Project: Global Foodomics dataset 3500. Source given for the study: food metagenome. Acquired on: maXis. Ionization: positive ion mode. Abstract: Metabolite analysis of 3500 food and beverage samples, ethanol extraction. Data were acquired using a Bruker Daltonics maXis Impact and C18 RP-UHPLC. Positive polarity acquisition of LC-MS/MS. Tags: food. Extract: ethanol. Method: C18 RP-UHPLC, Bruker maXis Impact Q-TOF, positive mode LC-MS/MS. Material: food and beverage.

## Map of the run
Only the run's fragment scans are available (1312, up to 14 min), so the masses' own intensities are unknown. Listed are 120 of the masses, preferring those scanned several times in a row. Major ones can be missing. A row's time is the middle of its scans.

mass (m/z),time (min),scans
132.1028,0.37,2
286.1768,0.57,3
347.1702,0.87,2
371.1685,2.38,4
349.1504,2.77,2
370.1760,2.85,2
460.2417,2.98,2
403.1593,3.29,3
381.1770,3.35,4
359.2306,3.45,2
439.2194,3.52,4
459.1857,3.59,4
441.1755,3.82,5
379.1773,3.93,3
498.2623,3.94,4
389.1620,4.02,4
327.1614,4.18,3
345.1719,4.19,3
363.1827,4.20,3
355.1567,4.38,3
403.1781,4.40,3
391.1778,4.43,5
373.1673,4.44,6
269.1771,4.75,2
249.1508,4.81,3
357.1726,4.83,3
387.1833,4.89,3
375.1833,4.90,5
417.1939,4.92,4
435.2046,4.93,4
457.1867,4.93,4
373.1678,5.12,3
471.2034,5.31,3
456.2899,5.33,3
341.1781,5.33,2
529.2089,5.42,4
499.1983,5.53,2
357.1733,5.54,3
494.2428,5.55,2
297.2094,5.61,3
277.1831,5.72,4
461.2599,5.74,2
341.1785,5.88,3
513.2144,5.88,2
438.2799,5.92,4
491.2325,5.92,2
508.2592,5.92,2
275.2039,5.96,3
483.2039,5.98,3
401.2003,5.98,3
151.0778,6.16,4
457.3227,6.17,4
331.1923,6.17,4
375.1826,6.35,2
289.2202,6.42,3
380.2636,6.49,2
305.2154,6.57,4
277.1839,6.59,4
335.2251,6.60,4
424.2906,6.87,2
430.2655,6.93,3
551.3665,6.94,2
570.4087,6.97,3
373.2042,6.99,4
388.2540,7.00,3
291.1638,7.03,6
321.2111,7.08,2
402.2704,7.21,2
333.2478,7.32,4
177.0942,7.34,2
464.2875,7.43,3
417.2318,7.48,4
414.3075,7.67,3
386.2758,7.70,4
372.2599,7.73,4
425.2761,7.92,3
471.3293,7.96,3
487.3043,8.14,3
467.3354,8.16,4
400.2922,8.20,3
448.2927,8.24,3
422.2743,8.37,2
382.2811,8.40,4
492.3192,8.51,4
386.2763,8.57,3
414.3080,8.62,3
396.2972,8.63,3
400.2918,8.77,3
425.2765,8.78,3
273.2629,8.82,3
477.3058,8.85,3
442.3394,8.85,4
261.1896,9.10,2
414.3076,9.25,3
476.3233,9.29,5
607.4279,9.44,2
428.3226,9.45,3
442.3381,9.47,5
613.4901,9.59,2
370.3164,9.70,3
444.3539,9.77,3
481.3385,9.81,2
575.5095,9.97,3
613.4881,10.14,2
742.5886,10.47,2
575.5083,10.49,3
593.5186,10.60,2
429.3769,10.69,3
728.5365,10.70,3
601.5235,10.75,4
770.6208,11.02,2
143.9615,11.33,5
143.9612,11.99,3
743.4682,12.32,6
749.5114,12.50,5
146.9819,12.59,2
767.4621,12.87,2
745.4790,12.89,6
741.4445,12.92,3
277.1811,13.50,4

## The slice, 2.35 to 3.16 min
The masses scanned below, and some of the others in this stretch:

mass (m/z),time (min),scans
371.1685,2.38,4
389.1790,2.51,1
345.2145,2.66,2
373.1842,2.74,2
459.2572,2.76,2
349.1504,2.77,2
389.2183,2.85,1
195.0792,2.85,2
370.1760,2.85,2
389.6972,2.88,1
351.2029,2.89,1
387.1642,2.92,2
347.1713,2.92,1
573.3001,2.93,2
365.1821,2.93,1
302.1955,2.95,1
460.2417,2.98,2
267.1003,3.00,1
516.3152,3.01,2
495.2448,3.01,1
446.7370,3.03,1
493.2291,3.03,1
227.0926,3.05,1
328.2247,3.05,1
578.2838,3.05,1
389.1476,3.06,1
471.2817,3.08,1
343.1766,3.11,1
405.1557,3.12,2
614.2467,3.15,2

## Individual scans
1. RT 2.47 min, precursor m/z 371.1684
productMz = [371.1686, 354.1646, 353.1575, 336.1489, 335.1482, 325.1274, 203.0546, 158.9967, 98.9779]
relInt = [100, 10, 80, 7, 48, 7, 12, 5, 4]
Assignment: Best ion formula, uncertain: C16H28NaO8+. A better scan would help confirm this.

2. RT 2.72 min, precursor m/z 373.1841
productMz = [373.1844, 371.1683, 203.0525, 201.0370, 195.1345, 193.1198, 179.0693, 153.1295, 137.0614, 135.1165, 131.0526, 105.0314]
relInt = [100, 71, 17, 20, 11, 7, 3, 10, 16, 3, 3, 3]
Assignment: Likely formula C16H30O8 ([M+Na]+, ion C16H30NaO8+).

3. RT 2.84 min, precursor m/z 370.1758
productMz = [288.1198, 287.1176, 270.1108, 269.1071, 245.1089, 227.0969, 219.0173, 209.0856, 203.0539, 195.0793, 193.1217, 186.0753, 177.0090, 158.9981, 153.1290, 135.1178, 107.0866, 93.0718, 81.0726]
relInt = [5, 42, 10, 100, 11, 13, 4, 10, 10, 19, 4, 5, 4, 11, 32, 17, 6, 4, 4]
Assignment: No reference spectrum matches. No confident formula. Low-mass fragments fit 153.1290 C10H17O+, 135.1178 C10H15+, 107.0866 C8H11+.

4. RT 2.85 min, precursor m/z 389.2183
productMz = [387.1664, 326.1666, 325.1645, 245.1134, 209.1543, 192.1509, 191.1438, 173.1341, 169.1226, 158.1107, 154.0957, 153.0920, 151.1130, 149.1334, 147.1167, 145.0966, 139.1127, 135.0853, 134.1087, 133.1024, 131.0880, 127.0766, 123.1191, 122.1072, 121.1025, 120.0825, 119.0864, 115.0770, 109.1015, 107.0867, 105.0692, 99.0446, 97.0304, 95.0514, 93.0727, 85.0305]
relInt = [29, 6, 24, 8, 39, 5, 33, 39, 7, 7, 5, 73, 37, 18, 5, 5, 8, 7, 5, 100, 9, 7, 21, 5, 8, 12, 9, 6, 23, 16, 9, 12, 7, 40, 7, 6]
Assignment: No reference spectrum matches. No confident formula. Low-mass fragments fit 173.1341 C13H17+, 149.1334 C11H17+, 133.1024 C10H13+, 127.0766 C7H11O2+, 121.1025 C9H13+, 120.0825 C8H10N+, 119.0864 C9H11+, 115.0770 C6H11O2+, 109.1015 C8H13+, 107.0867 C8H11+.

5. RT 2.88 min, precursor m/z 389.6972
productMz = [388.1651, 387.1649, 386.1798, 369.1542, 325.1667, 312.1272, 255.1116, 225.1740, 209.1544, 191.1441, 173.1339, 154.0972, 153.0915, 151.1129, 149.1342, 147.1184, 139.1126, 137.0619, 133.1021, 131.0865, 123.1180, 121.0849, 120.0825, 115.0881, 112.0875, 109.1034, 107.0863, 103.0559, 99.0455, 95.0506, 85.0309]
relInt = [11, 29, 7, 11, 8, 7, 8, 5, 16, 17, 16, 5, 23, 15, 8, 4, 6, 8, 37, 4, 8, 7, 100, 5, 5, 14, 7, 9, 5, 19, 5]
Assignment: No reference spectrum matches. No confident formula. Low-mass fragments fit 173.1339 C13H17+, 149.1342 C11H17+, 133.1021 C10H13+, 123.1180 C9H15+, 120.0825 C8H10N+, 115.0881 C5H11N2O+, 107.0863 C8H11+, 103.0559 C8H7+, 95.0506 C6H7O+.

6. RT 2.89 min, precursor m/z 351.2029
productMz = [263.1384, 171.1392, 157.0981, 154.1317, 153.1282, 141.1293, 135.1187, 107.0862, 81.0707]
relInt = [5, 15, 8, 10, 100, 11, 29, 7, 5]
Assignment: Likely formula C16H30O8 ([M+H]+, ion C16H31O8+). Confidence 0.70.
Fragment ions: 171.1392: C10H19O2+ loss of C6H12O6 | 153.1282: C10H17O+ loss of C6H14O7 | 141.1293: C9H17O+ | 135.1187: C10H15+ | 107.0862: C8H11+ | 81.0707: C6H9+

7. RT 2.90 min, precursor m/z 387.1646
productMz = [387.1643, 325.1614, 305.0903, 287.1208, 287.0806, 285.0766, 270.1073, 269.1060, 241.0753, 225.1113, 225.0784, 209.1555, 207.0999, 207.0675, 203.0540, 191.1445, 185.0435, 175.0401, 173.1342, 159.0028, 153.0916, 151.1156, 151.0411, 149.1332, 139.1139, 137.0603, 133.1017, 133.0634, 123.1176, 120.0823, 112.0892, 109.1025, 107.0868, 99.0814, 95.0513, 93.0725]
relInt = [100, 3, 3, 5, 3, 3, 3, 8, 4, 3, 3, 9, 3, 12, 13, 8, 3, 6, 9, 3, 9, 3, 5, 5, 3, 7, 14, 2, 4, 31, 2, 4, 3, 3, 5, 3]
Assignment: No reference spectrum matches. No confident formula. Low-mass fragments fit 173.1342 C13H17+, 149.1332 C11H17+, 133.1017 C10H13+, 123.1176 C9H15+, 120.0823 C8H10N+, 109.1025 C8H13+, 107.0868 C8H11+, 99.0814 C6H11O+.

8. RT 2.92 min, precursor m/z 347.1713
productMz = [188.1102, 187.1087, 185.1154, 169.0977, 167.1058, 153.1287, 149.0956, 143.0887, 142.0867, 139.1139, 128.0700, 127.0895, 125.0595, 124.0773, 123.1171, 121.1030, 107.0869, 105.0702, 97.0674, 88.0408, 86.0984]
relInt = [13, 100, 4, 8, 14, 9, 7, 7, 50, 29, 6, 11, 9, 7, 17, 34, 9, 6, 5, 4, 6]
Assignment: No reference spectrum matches. Formula candidates: C17H23N4O4+ 0.24. Low-mass fragments fit 124.0773 C7H10NO+, 123.1171 C9H15+, 121.1030 C9H13+, 107.0869 C8H11+, 105.0702 C8H9+.

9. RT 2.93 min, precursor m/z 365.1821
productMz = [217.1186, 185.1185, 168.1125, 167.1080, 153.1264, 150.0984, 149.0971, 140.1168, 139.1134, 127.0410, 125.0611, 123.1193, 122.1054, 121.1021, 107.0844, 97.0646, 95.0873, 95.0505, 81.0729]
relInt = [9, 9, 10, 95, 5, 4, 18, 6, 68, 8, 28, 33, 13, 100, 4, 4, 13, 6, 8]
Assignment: Likely formula C16H28O9 ([M+H]+, ion C16H29O9+). Confidence 0.81.
Fragment ions: 185.1185: C10H17O3+ loss of C6H12O6 | 167.1080: C10H15O2+ loss of C6H14O7 | 149.0971: C10H13O+ | 139.1134: C9H15O+ | 125.0611: C7H9O2+ | 121.1021: C9H13+ | 97.0646: C6H9O+ | 95.0505: C6H7O+

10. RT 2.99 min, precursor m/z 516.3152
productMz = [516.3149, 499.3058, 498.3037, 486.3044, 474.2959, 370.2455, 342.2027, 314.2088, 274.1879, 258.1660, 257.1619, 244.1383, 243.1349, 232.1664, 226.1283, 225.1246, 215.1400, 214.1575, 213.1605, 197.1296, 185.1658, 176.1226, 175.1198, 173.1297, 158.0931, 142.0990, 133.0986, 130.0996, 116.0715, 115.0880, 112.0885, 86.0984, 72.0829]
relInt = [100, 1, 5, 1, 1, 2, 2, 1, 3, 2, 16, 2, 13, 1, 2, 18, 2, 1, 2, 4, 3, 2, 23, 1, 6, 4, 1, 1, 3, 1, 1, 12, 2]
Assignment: Likely formula C22H41N7O7 ([M+H]+, ion C22H42N7O7+). Confidence 0.95.
Fragment ions: 516.3149: precursor | 486.3044: C21H40N7O6+ loss of CH2O | 474.2959: C21H40N5O7+ loss of CH2N2 | 342.2027: C11H28N5O7+ loss of C11H14N2 | 314.2088: C15H28N3O4+ | 274.1879: C11H24N5O3+ | 257.1619: C11H21N4O3+ | 243.1349: C11H19N2O4+ | 232.1664: C10H22N3O3+ | 225.1246: C11H17N2O3+ | 215.1400: C10H19N2O3+ | 214.1575: C10H20N3O2+ | 213.1605: C11H21N2O2+ | 197.1296: C10H17N2O2+ | 185.1658: C10H21N2O+ | 175.1198: C6H15N4O2+ | 173.1297: C8H17N2O2+ | 158.0931: C6H12N3O2+ | 142.0990: C6H12N3O+ | 133.0986: C5H13N2O2+ | 116.0715: C5H10NO2+ | 115.0880: C5H11N2O+ | 112.0885: C5H10N3+

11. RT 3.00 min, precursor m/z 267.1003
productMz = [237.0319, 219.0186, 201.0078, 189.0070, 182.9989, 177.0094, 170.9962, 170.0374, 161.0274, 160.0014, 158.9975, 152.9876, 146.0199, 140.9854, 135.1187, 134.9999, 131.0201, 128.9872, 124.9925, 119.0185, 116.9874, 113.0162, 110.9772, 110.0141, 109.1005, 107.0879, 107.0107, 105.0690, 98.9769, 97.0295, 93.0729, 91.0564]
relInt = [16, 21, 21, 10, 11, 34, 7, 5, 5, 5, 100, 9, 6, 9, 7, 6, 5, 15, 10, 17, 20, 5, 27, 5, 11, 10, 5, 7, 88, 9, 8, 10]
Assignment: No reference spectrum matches. No confident formula. Low-mass fragments fit 97.0295 C5H5O2+.

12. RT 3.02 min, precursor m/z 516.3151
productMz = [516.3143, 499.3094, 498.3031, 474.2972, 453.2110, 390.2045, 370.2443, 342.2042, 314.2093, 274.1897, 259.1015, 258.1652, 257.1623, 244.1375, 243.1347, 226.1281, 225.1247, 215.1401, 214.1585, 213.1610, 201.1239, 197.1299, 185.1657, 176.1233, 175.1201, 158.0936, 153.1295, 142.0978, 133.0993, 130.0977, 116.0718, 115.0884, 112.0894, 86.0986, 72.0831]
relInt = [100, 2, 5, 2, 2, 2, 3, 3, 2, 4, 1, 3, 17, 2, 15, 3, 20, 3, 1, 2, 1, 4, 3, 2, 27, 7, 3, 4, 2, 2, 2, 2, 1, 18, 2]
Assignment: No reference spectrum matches. No confident formula. Low-mass fragments fit 153.1295 C10H17O+, 142.0978 C6H12N3O+, 130.0977 C5H12N3O+, 116.0718 C5H10NO2+, 115.0884 C5H11N2O+.

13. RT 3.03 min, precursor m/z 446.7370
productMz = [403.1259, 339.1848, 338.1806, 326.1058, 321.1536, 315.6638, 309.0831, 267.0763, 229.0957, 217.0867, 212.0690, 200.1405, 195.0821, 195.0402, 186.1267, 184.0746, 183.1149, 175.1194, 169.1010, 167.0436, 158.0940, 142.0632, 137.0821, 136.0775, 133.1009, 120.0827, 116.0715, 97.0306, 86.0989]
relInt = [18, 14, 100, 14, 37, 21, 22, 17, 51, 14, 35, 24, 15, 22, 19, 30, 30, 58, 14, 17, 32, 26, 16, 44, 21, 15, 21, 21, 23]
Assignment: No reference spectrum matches. No confident formula. Low-mass fragments fit 136.0775 C8H10NO+, 116.0715 C5H10NO2+.

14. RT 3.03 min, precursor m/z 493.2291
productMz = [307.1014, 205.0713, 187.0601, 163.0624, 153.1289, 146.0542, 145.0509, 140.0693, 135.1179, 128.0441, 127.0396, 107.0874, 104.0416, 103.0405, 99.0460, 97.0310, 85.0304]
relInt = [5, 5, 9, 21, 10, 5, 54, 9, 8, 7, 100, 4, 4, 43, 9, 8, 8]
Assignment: Likely formula C22H36O12 ([M+H]+, ion C22H37O12+). Confidence 0.85. Likely class: Saccharolipids.
Fragment ions: 205.0713: C8H13O6+ | 153.1289: C10H17O+ | 145.0509: C6H9O4+ | 135.1179: C10H15+ | 127.0396: C6H7O3+ | 103.0405: C4H7O3+

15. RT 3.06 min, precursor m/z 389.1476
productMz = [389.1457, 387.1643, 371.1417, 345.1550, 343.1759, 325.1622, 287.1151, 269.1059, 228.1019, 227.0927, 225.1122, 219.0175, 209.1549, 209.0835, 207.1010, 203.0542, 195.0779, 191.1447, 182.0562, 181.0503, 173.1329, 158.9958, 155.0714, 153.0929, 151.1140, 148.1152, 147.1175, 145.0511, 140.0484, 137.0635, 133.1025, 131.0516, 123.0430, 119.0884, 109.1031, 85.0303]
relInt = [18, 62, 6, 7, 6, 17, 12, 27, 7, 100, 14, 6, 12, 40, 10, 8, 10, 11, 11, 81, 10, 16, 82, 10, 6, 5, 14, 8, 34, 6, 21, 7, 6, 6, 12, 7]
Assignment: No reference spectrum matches. No confident formula. Low-mass fragments fit 153.0929 C9H13O2+, 147.1175 C11H15+, 133.1025 C10H13+.

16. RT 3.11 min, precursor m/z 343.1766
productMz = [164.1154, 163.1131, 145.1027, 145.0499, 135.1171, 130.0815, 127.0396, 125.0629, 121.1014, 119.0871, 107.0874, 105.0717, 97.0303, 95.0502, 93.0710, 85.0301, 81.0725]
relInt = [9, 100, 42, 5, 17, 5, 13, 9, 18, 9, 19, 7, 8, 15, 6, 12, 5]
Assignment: Likely formula C17H26O7 ([M+H]+, ion C17H27O7+). Confidence 0.80.
Fragment ions: 163.1131: C11H15O+ loss of C6H12O6 | 145.1027: C11H13+ loss of C6H14O7 | 145.0499: C6H9O4+ loss of C11H18O3 | 135.1171: C10H15+ | 127.0396: C6H7O3+ | 121.1014: C9H13+ | 119.0871: C9H11+ | 105.0717: C8H9+ | 95.0502: C6H7O+ | 93.0710: C7H9+

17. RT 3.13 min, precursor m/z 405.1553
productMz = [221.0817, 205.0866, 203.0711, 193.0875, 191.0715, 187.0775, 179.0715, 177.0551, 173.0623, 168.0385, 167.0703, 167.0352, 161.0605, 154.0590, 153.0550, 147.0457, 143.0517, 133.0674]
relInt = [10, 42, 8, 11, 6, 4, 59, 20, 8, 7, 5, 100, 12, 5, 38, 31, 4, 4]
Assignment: Likely formula C21H24O8 ([M+H]+, ion C21H25O8+). Confidence 0.81.
Fragment ions: 221.0817: C12H13O4+ loss of C9H12O4 | 205.0866: C12H13O3+ | 203.0711: C12H11O3+ | 193.0875: C11H13O3+ | 191.0715: C11H11O3+ | 187.0775: C12H11O2+ | 179.0715: C10H11O3+ | 177.0551: C10H9O3+ | 167.0352: C8H7O4+ | 161.0605: C10H9O2+ | 153.0550: C8H9O3+ | 147.0457: C9H7O2+

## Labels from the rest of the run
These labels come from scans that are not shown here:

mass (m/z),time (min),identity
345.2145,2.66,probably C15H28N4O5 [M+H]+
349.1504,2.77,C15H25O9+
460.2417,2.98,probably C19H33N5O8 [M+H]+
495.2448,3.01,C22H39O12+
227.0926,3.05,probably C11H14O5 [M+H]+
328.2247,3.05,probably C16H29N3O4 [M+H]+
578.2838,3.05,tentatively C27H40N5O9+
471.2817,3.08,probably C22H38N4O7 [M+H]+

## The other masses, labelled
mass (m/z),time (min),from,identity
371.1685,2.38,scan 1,tentatively C16H28NaO8+
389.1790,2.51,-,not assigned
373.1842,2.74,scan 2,probably C16H30O8 [M+Na]+
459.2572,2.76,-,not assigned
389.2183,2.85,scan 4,not assigned
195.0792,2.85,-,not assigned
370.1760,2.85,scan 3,not assigned
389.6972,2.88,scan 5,not assigned
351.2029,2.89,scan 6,probably C16H30O8 [M+H]+
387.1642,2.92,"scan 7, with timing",probably [M+Na]+ of the molecule that gives 365.1821 (C16H28O9)
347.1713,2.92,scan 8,not assigned
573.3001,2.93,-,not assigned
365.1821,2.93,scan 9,probably C16H28O9 [M+H]+
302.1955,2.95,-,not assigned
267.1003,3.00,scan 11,not assigned
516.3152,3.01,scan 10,probably C22H41N7O7 [M+H]+
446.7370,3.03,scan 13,not assigned
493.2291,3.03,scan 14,probably C22H36O12 [M+H]+
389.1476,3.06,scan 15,not assigned
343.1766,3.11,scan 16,probably C17H26O7 [M+H]+
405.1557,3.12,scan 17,probably C21H24O8 [M+H]+
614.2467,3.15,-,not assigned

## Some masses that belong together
- At 2.93 min, 2 masses probably come from one molecule, C16H28O9: 365.1821 [M+H]+ and 387.1642 [M+Na]+.